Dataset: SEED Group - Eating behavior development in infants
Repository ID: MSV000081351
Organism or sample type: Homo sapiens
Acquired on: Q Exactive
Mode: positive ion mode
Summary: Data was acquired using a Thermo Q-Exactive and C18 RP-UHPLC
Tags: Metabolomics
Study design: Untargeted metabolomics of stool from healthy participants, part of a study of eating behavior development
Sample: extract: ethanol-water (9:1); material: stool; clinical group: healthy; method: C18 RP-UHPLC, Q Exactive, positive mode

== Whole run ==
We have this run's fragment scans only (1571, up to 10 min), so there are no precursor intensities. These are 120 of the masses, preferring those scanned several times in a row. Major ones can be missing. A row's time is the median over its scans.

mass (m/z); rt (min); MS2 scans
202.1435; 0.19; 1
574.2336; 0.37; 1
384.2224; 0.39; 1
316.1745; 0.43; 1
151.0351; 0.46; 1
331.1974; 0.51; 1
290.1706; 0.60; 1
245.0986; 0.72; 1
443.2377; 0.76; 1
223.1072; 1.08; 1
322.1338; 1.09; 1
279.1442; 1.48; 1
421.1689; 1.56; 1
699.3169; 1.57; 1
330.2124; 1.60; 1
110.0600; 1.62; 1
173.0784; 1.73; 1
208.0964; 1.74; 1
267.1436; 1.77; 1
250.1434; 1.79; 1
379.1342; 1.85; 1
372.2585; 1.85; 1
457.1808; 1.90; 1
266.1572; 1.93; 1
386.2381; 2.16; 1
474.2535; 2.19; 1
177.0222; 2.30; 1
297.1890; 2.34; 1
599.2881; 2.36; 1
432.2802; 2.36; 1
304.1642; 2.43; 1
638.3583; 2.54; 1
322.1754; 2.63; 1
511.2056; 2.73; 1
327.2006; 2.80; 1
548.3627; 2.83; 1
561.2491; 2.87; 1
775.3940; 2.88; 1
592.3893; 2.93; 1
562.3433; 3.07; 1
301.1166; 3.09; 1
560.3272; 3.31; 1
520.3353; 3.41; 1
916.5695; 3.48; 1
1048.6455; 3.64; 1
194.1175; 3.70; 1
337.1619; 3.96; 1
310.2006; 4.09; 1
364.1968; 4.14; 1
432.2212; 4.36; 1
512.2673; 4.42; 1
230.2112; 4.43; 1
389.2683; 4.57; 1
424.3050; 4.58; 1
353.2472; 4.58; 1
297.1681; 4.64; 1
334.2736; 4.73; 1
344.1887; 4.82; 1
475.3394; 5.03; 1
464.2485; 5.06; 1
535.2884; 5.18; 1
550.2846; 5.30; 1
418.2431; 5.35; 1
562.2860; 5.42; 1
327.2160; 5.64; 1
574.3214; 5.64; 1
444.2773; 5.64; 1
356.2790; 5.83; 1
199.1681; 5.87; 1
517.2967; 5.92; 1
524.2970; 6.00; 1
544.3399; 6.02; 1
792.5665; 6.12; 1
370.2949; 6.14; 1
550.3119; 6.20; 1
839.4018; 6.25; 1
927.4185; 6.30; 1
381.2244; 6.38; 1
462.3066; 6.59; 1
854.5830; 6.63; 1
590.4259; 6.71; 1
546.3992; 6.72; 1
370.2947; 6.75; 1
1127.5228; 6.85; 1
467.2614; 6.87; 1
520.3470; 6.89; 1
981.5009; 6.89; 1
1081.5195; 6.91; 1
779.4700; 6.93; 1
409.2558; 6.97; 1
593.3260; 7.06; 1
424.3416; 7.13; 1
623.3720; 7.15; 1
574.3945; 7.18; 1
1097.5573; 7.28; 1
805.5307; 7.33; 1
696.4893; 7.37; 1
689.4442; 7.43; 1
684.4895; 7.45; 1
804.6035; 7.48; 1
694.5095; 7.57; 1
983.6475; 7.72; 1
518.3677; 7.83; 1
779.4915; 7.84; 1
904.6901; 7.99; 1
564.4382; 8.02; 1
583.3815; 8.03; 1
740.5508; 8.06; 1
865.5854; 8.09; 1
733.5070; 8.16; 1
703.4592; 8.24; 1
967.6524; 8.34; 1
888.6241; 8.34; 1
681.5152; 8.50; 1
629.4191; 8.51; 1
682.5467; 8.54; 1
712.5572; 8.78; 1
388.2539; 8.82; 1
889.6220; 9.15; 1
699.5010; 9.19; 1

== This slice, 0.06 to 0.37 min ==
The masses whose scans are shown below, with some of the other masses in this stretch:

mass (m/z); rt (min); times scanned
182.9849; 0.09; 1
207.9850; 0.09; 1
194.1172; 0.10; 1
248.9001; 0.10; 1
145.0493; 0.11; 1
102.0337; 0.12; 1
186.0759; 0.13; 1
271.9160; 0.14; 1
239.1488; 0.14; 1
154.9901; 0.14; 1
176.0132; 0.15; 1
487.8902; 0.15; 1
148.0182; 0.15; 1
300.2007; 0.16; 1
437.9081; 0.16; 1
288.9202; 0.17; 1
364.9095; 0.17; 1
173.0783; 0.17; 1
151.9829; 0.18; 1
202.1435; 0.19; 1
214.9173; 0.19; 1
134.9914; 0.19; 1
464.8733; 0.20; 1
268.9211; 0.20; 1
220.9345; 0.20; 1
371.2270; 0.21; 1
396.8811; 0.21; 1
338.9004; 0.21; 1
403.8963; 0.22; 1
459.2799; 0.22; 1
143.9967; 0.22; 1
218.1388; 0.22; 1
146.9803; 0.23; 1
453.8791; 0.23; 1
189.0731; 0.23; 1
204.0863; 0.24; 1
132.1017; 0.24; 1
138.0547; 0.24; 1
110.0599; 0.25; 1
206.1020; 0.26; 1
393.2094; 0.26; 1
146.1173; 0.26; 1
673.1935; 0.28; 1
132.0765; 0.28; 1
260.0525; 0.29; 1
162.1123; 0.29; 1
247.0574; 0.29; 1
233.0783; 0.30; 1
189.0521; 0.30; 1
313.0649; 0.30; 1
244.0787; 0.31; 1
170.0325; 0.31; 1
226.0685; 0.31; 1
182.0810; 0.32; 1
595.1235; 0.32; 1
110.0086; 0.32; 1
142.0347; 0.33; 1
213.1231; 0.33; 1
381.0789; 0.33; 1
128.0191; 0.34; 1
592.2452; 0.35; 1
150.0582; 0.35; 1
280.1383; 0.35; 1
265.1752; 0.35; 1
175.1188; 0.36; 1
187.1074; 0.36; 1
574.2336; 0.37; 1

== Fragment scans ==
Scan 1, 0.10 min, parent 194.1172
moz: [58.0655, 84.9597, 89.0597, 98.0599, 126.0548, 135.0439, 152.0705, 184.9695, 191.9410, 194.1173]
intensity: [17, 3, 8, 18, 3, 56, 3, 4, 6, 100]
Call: The ion is C11H16NO2+.
Possible structures for C11H16NO2 [M]+ (probability): 0.06 C[N+](C)(C)CC(=O)c1ccc(O)cc1 (in silico); 0.04 (4-carboxyphenyl)methyl-trimethylazanium, C[N+](C)(C)Cc1ccc(C(=O)O)cc1; 0.90 not listed
Peaks: 194.1173: precursor; 152.0705: C8H10NO2+ loss of C3H6; 135.0439: C8H7O2+ loss of C3H9N; 126.0548: C6H8NO2+ loss of C5H8; 98.0599: C5H8NO+ loss of C6H8O; 58.0655: C3H8N+

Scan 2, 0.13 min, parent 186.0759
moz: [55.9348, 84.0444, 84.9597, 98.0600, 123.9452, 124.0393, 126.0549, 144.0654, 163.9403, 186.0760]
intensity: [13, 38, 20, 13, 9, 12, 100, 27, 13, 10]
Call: The ion is C8H12NO4+.
Possible structures for C8H13NO5 [M+H-H2O]+ (probability): 0.17 CC(=O)NC1C2OCC(O2)C(O)C1O; 0.83 not listed
Peaks: 186.0760: precursor; 144.0654: C6H10NO3+ loss of C2H2O; 126.0549: C6H8NO2+ loss of C2H4O2; 124.0393: C6H6NO2+ loss of C2H6O2; 98.0600: C5H8NO+ loss of C3H4O3; 84.0444: C4H6NO+

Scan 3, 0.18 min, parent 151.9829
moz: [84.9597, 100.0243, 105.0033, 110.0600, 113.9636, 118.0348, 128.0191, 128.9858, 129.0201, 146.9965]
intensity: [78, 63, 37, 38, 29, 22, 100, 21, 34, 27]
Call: Unknown.

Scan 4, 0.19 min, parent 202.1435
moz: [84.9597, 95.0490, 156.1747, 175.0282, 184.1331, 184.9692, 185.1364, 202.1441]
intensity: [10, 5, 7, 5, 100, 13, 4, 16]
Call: Best ion formula, uncertain: C10H20NO3+.
Peaks: 202.1441: precursor; 184.1331: C10H18NO2+ loss of H2O; 95.0490: C6H7O+

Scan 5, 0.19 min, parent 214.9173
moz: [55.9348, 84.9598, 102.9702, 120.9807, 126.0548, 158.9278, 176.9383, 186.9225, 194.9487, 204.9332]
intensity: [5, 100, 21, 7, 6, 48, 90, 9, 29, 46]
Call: Reads as inorganic or metal-containing ion.

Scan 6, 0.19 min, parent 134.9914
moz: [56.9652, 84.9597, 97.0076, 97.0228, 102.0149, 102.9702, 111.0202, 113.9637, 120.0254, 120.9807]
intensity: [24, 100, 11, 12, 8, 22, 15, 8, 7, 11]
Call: Reads as inorganic or metal-containing ion. This scan alone may not settle the call.

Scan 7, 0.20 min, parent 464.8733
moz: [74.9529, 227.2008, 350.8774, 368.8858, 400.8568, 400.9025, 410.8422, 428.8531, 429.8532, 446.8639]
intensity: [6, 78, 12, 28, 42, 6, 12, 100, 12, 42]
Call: Reads as inorganic or metal-containing ion.

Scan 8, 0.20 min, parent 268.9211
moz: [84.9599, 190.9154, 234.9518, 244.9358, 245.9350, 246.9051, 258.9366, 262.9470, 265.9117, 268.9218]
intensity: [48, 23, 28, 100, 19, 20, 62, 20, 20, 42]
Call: Reads as inorganic or metal-containing ion.

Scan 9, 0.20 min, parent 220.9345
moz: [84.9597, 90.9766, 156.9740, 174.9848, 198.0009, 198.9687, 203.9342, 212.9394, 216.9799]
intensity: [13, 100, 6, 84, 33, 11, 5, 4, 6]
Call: Reads as inorganic or metal-containing ion.

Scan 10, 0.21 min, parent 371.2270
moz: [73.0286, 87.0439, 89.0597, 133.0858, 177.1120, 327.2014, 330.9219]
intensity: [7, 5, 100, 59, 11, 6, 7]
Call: Octaethylene glycol, OCCOCCOCCOCCOCCOCCOCCOCCO; C16H34O9, [M+H]+. No standard was run. Likely class: Organooxygen compounds.
Possible structures for C16H34O9 [M+H]+ (probability): 0.90 Octaethylene glycol, OCCOCCOCCOCCOCCOCCOCCOCCO; 0.10 not listed
Peaks: 327.2014: C14H31O8+ loss of C2H4O; 177.1120: C8H17O4+; 89.0597: C4H9O2+; 87.0439: C4H7O2+; 73.0286: C3H5O2+

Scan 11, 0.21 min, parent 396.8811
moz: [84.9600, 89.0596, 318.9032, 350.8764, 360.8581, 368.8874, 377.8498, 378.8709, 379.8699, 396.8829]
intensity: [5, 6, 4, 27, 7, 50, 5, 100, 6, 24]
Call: Reads as inorganic or metal-containing ion.

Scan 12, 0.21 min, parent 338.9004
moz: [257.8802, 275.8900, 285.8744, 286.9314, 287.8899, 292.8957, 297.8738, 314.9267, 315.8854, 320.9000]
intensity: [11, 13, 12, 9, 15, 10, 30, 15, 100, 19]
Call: Reads as inorganic or metal-containing ion.

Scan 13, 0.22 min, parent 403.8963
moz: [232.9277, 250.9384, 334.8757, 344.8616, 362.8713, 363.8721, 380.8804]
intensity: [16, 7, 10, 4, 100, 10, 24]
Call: Reads as inorganic or metal-containing ion.

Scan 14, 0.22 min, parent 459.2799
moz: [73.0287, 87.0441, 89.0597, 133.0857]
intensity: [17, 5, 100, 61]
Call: decaethylene glycol, OCCOCCOCCOCCOCCOCCOCCOCCOCCOCCO; C20H42O11, [M+H]+. No standard was run. Likely class: Organooxygen compounds.
Possible structures for C20H42O11 [M+H]+ (probability): 0.91 decaethylene glycol, OCCOCCOCCOCCOCCOCCOCCOCCOCCOCCO; 0.09 not listed
Peaks: 89.0597: C4H9O2+; 87.0441: C4H7O2+; 73.0287: C3H5O2+

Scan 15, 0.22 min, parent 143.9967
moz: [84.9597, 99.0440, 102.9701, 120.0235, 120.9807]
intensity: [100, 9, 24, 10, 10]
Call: Reads as inorganic or metal-containing ion.

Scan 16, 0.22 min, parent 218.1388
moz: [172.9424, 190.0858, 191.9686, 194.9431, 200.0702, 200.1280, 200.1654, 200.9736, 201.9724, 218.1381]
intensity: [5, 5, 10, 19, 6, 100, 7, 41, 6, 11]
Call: The ion is C10H20NO4+. This scan alone may not settle the call.
Peaks: 218.1381: precursor; 200.1280: C10H18NO3+ loss of H2O

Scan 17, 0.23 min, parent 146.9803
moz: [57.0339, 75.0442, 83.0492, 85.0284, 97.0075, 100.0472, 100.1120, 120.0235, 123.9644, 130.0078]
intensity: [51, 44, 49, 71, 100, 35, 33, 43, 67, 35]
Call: Reads as inorganic or metal-containing ion. This scan alone may not settle the call.

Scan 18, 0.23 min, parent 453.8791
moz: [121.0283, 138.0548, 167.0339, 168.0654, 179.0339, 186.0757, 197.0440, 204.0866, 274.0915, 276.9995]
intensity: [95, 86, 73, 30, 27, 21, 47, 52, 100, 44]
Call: Reads as inorganic or metal-containing ion. This scan alone may not settle the call.

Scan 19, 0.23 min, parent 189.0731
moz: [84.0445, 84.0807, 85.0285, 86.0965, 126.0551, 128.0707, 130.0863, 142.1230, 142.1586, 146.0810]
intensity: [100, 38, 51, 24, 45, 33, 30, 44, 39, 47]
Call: Small ions: 84.0807 C5H10N+, 84.0445 C4H6NO+.

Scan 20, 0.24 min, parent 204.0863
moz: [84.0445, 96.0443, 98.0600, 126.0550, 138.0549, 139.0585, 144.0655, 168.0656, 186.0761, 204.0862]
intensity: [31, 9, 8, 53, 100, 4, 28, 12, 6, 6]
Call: The ion is C8H14NO5+. Likely class: Organooxygen compounds.
Peaks: 204.0862: precursor; 186.0761: C8H12NO4+ loss of H2O; 168.0656: C8H10NO3+ loss of 2 H2O; 144.0655: C6H10NO3+ loss of C2H4O2; 138.0549: C7H8NO2+; 126.0550: C6H8NO2+ loss of C2H6O3; 98.0600: C5H8NO+; 96.0443: C5H6NO+; 84.0445: C4H6NO+

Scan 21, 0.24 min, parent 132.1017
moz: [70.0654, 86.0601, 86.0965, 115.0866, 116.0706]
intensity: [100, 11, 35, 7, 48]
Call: The ion is C6H14NO2+. Likely class: Carboxylic acids and derivatives.
Peaks: 116.0706: C5H10NO2+ loss of CH4; 86.0965: C5H12N+ loss of CH2O2; 86.0601: C4H8NO+ loss of C2H6O; 70.0654: C4H8N+ loss of C2H6O2

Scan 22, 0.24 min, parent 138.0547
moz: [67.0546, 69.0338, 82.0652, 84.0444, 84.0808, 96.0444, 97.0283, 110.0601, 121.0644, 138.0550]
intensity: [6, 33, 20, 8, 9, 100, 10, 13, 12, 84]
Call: The ion is C7H8NO2+. May be an in-source fragment.
Peaks: 138.0550: precursor; 110.0601: C6H8NO+ loss of CO; 97.0283: C5H5O2+ loss of C2H3N; 96.0444: C5H6NO+ loss of C2H2O; 84.0444: C4H6NO+ loss of C3H2O; 82.0652: C5H8N+ loss of C2O2; 69.0338: C4H5O+ loss of C3H3NO; 67.0546: C5H7+ loss of C2HNO2

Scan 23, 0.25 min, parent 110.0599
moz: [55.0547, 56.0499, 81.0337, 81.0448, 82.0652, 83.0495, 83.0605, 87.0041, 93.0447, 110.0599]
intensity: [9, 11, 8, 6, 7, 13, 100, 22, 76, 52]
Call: Ion C6H8NO+, likely [M+H]+ of C6H7NO; structure open.

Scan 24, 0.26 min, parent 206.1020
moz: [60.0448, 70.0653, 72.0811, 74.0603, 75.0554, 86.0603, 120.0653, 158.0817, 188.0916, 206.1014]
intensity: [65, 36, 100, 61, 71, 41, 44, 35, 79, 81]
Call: Ion C8H16NO5+, likely [M+H]+ of C8H15NO5; structure open.
Possible structures for C8H15NO5 [M+H]+ (probability): 0.19 2-(Acetylamino)-2,6-Dideoxy-Alpha-Galactopyranose, CC(=O)NC1C(O)OC(C)C(O)C1O; 0.09 1-Deoxy-N-acetylglucosamine, CC(=O)NC1COC(CO)C(O)C1O; 0.03 3-(ethylideneamino)-6-(hydroxymethyl)oxane-2,4,5-triol, CC=NC1C(O)OC(CO)C(O)C1O; 0.69 not listed
Peaks: 206.1014: precursor; 188.0916: C8H14NO4+ loss of H2O; 158.0817: C7H12NO3+ loss of CH4O2; 120.0653: C4H10NO3+ loss of C4H6O2; 86.0603: C4H8NO+; 74.0603: C3H8NO+; 72.0811: C4H10N+; 70.0653: C4H8N+; 60.0448: C2H6NO+

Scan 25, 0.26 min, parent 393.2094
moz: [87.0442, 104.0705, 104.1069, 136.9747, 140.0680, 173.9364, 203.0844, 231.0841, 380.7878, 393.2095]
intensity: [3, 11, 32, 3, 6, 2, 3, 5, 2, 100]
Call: Comes out with scan 10, and together they fit one molecule, C16H34O9, as [M+H]+ there and [M+Na]+ here. The ion is then C16H34NaO9+.

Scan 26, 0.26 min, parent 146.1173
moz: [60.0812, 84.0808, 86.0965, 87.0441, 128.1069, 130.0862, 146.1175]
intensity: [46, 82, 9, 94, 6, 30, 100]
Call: The ion is C7H16NO2+.
Peaks: 146.1175: precursor; 130.0862: C6H12NO2+ loss of CH4; 128.1069: C7H14NO+ loss of H2O; 87.0441: C4H7O2+ loss of C3H9N; 86.0965: C5H12N+ loss of C2H4O2; 84.0808: C5H10N+ loss of C2H6O2; 60.0812: C3H10N+ loss of C4H6O2

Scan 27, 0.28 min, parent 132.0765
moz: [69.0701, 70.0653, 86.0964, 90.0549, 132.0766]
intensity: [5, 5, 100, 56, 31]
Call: The ion is C4H10N3O2+. Much of the strong signal is not assigned to this ion.

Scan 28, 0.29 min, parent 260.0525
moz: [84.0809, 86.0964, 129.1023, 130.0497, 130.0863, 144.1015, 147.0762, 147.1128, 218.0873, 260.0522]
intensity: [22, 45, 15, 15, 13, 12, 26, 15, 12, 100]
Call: Reads as inorganic or metal-containing ion. This scan alone may not settle the call.

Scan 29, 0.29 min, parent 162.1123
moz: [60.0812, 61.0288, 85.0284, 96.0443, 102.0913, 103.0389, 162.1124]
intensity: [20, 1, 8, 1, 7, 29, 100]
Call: The ion is C7H16NO3+.
Peaks: 162.1124: precursor; 103.0389: C4H7O3+ loss of C3H9N; 102.0913: C5H12NO+ loss of C2H4O2; 96.0443: C5H6NO+; 85.0284: C4H5O2+; 61.0288: C2H5O2+; 60.0812: C3H10N+

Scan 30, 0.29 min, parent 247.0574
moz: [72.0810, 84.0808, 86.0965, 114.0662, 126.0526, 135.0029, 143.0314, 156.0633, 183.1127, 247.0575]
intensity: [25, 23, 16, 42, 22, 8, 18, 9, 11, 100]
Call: Small ions: 114.0662 C4H8N3O+, 86.0965 C5H12N+, 84.0808 C5H10N+, 72.0810 C4H10N+.

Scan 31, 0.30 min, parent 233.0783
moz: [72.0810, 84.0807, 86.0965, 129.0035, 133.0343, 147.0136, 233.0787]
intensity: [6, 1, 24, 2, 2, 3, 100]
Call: Small ions: 86.0965 C5H12N+, 84.0807 C5H10N+, 72.0810 C4H10N+.

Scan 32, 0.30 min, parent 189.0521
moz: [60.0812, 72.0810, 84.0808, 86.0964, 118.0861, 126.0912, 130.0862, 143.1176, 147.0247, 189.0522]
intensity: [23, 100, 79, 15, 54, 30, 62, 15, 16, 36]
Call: Small ions: 84.0808 C5H10N+, 72.0810 C4H10N+, 60.0812 C3H10N+.

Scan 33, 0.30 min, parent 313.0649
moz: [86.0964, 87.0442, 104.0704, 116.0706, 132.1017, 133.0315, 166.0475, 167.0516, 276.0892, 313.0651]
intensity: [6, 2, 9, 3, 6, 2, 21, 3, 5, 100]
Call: Small ions: 116.0706 C5H10NO2+, 104.0704 C4H10NO2+, 87.0442 C4H7O2+, 86.0964 C5H12N+.

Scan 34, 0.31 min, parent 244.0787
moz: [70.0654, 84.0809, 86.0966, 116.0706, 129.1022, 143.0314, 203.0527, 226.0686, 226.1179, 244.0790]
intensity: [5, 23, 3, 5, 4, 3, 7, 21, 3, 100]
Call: Ion C8H15NNaO6+, likely [M+Na]+ of C8H15NO6; structure open. Likely class: Organooxygen compounds.
Possible structures for C8H15NO6 [M+Na]+ (probability): 0.09 C=C(O)NC1C(O)OC(CO)C(O)C1O; 0.04 N-Acetyl-D-Mannosamine, CC(=O)NC(C=O)C(O)C(O)C(O)CO; 0.87 not listed
Peaks: 244.0790: precursor; 226.0686: C8H13NNaO5+ loss of H2O; 203.0527: C6H12NaO6+ loss of C2H3N; 143.0314: C4H8NaO4+; 116.0706: C5H10NO2+; 86.0966: C5H12N+; 84.0809: C5H10N+; 70.0654: C4H8N+

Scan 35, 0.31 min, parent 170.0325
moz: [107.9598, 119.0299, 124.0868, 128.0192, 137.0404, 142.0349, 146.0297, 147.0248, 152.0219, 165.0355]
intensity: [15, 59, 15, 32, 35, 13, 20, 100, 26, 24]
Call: The ion is C4H9KN3O2+. Another ion of the same compound would help confirm this. Much of the strong signal is not assigned to this ion.

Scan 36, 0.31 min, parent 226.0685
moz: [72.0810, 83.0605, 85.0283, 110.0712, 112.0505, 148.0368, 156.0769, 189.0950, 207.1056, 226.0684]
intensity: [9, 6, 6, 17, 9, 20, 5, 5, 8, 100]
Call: Best ion formula, uncertain: C8H13NNaO5+. This scan alone may not settle the call.

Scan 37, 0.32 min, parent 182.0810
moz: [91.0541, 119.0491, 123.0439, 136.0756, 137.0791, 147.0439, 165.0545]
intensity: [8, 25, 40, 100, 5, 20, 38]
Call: Putatively Tyrosine (C9H11NO3, [M+H]+): NC(Cc1ccc(O)cc1)C(=O)O. Compound class: Carboxylic acids and derivatives.
Peaks: 165.0545: C9H9O3+ loss of NH3; 147.0439: C9H7O2+ loss of H2O + NH3; 136.0756: C8H10NO+ loss of CH2O2; 123.0439: C7H7O2+ loss of C2H5NO; 119.0491: C8H7O+ loss of CH5NO2; 91.0541: C7H7+ loss of C2H5NO3

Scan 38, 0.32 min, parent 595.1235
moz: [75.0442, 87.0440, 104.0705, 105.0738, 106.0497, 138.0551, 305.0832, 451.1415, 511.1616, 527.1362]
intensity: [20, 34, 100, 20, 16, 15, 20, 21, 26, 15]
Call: Small ions: 138.0551 C7H8NO2+, 106.0497 C3H8NO3+, 104.0705 C4H10NO2+, 87.0440 C4H7O2+, 75.0442 C3H7O2+.

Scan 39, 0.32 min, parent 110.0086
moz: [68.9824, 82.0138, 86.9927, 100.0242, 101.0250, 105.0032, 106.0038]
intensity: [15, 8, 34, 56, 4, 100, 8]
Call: Probably not a sample metabolite as such: magnesium adduct ion, MgC3H4NO2+.

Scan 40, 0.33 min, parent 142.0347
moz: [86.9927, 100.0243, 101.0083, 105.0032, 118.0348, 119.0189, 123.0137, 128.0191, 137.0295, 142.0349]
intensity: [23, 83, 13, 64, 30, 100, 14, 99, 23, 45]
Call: Neutral losses: C2H2O to 100.0243.

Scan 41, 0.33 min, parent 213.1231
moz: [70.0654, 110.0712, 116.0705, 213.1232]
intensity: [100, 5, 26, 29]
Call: [M+H]+ of C10H16N2O3; probably Pro-Pro, O=C(O)C1CCCN1C(=O)C1CCCN1 or a near isomer. Likely class: Carboxylic acids and derivatives.
Peaks: 213.1232: precursor; 116.0705: C5H10NO2+ loss of C5H7NO; 70.0654: C4H8N+

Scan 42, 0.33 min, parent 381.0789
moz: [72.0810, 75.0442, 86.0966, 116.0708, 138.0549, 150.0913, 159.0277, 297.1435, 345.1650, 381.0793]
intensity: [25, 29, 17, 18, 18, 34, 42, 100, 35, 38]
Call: Small ions: 150.0913 C9H12NO+, 138.0549 C7H8NO2+, 116.0708 C5H10NO2+, 86.0966 C5H12N+, 75.0442 C3H7O2+, 72.0810 C4H10N+.

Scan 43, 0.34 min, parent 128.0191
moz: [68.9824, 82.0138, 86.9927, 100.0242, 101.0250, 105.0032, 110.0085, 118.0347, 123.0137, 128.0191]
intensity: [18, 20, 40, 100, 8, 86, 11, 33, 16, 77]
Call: Probably not a sample metabolite as such: magnesium adduct ion, MgC3H6NO3+.

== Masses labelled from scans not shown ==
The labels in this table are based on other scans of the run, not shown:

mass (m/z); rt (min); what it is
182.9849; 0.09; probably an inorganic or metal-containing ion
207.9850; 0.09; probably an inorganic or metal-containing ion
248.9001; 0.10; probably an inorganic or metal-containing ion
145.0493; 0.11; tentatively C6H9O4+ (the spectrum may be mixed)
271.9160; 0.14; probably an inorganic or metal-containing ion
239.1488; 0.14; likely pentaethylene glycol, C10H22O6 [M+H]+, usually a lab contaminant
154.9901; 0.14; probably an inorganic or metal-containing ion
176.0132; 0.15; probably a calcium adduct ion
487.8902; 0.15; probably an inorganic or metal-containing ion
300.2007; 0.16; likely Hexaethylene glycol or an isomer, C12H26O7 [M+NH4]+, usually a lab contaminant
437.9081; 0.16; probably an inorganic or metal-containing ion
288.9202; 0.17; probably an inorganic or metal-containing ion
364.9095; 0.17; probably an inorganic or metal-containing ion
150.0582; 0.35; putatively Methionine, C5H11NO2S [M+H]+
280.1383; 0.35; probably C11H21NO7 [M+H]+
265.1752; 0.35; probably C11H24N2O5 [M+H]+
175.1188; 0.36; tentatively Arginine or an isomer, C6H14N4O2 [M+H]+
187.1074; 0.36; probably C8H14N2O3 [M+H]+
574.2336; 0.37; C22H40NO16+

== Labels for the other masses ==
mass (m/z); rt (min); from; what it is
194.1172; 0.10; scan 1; C11H16NO2+
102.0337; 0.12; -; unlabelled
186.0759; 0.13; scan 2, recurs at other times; C8H12NO4+ (perhaps background, or a peak's tail)
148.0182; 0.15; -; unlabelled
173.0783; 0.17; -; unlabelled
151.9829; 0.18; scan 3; unlabelled
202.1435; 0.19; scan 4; tentatively C10H20NO3+
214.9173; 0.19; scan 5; probably an inorganic or metal-containing ion
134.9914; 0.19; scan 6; probably an inorganic or metal-containing ion
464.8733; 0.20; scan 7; probably an inorganic or metal-containing ion
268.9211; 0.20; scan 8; probably an inorganic or metal-containing ion
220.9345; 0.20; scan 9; probably an inorganic or metal-containing ion
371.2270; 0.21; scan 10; Octaethylene glycol, C16H34O9 [M+H]+, usually a lab contaminant
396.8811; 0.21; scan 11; probably an inorganic or metal-containing ion
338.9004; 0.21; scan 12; probably an inorganic or metal-containing ion
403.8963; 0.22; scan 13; probably an inorganic or metal-containing ion
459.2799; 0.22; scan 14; decaethylene glycol, C20H42O11 [M+H]+, usually a lab contaminant
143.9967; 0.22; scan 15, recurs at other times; probably an inorganic or metal-containing ion (perhaps background, or a peak's tail)
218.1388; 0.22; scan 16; probably C10H20NO4+
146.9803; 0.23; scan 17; probably an inorganic or metal-containing ion
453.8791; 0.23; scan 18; probably an inorganic or metal-containing ion
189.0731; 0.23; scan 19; unlabelled
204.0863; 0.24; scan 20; C8H14NO5+
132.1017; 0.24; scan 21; C6H14NO2+
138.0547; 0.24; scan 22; C7H8NO2+
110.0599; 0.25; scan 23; probably C6H7NO [M+H]+
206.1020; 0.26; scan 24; probably C8H15NO5 [M+H]+
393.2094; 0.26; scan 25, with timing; probably [M+Na]+ of the molecule that gives 371.2270 (Octaethylene glycol), usually a lab contaminant
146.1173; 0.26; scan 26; C7H16NO2+
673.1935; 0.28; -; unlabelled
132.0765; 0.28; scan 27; probably C4H10N3O2+ (the spectrum may be mixed)
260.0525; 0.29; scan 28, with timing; probably [M+K]+ of the molecule that gives 244.0787 (C8H15NO6)
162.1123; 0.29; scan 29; C7H16NO3+
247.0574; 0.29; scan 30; unlabelled
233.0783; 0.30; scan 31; unlabelled
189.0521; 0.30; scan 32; unlabelled
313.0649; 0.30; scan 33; unlabelled
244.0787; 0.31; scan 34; probably C8H15NO6 [M+Na]+
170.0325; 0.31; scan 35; probably C4H9KN3O2+ (the spectrum may be mixed)
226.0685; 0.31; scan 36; tentatively C8H13NNaO5+
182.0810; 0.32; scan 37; putatively Tyrosine, C9H11NO3 [M+H]+
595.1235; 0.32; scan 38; unlabelled
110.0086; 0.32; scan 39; probably a magnesium adduct ion
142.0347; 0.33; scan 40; unlabelled
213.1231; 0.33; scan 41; likely Pro-Pro or an isomer, C10H16N2O3 [M+H]+
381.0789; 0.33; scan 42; unlabelled
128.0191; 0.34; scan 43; probably a magnesium adduct ion
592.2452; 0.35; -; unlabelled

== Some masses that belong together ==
- At 0.21 min, 2 masses probably come from one molecule, Octaethylene glycol (C16H34O9), usually a lab contaminant: 371.2270 [M+H]+ and 393.2094 [M+Na]+.
- At 0.31 min, 2 masses probably come from one molecule, C8H15NO6: 244.0787 [M+Na]+ and 260.0525 [M+K]+.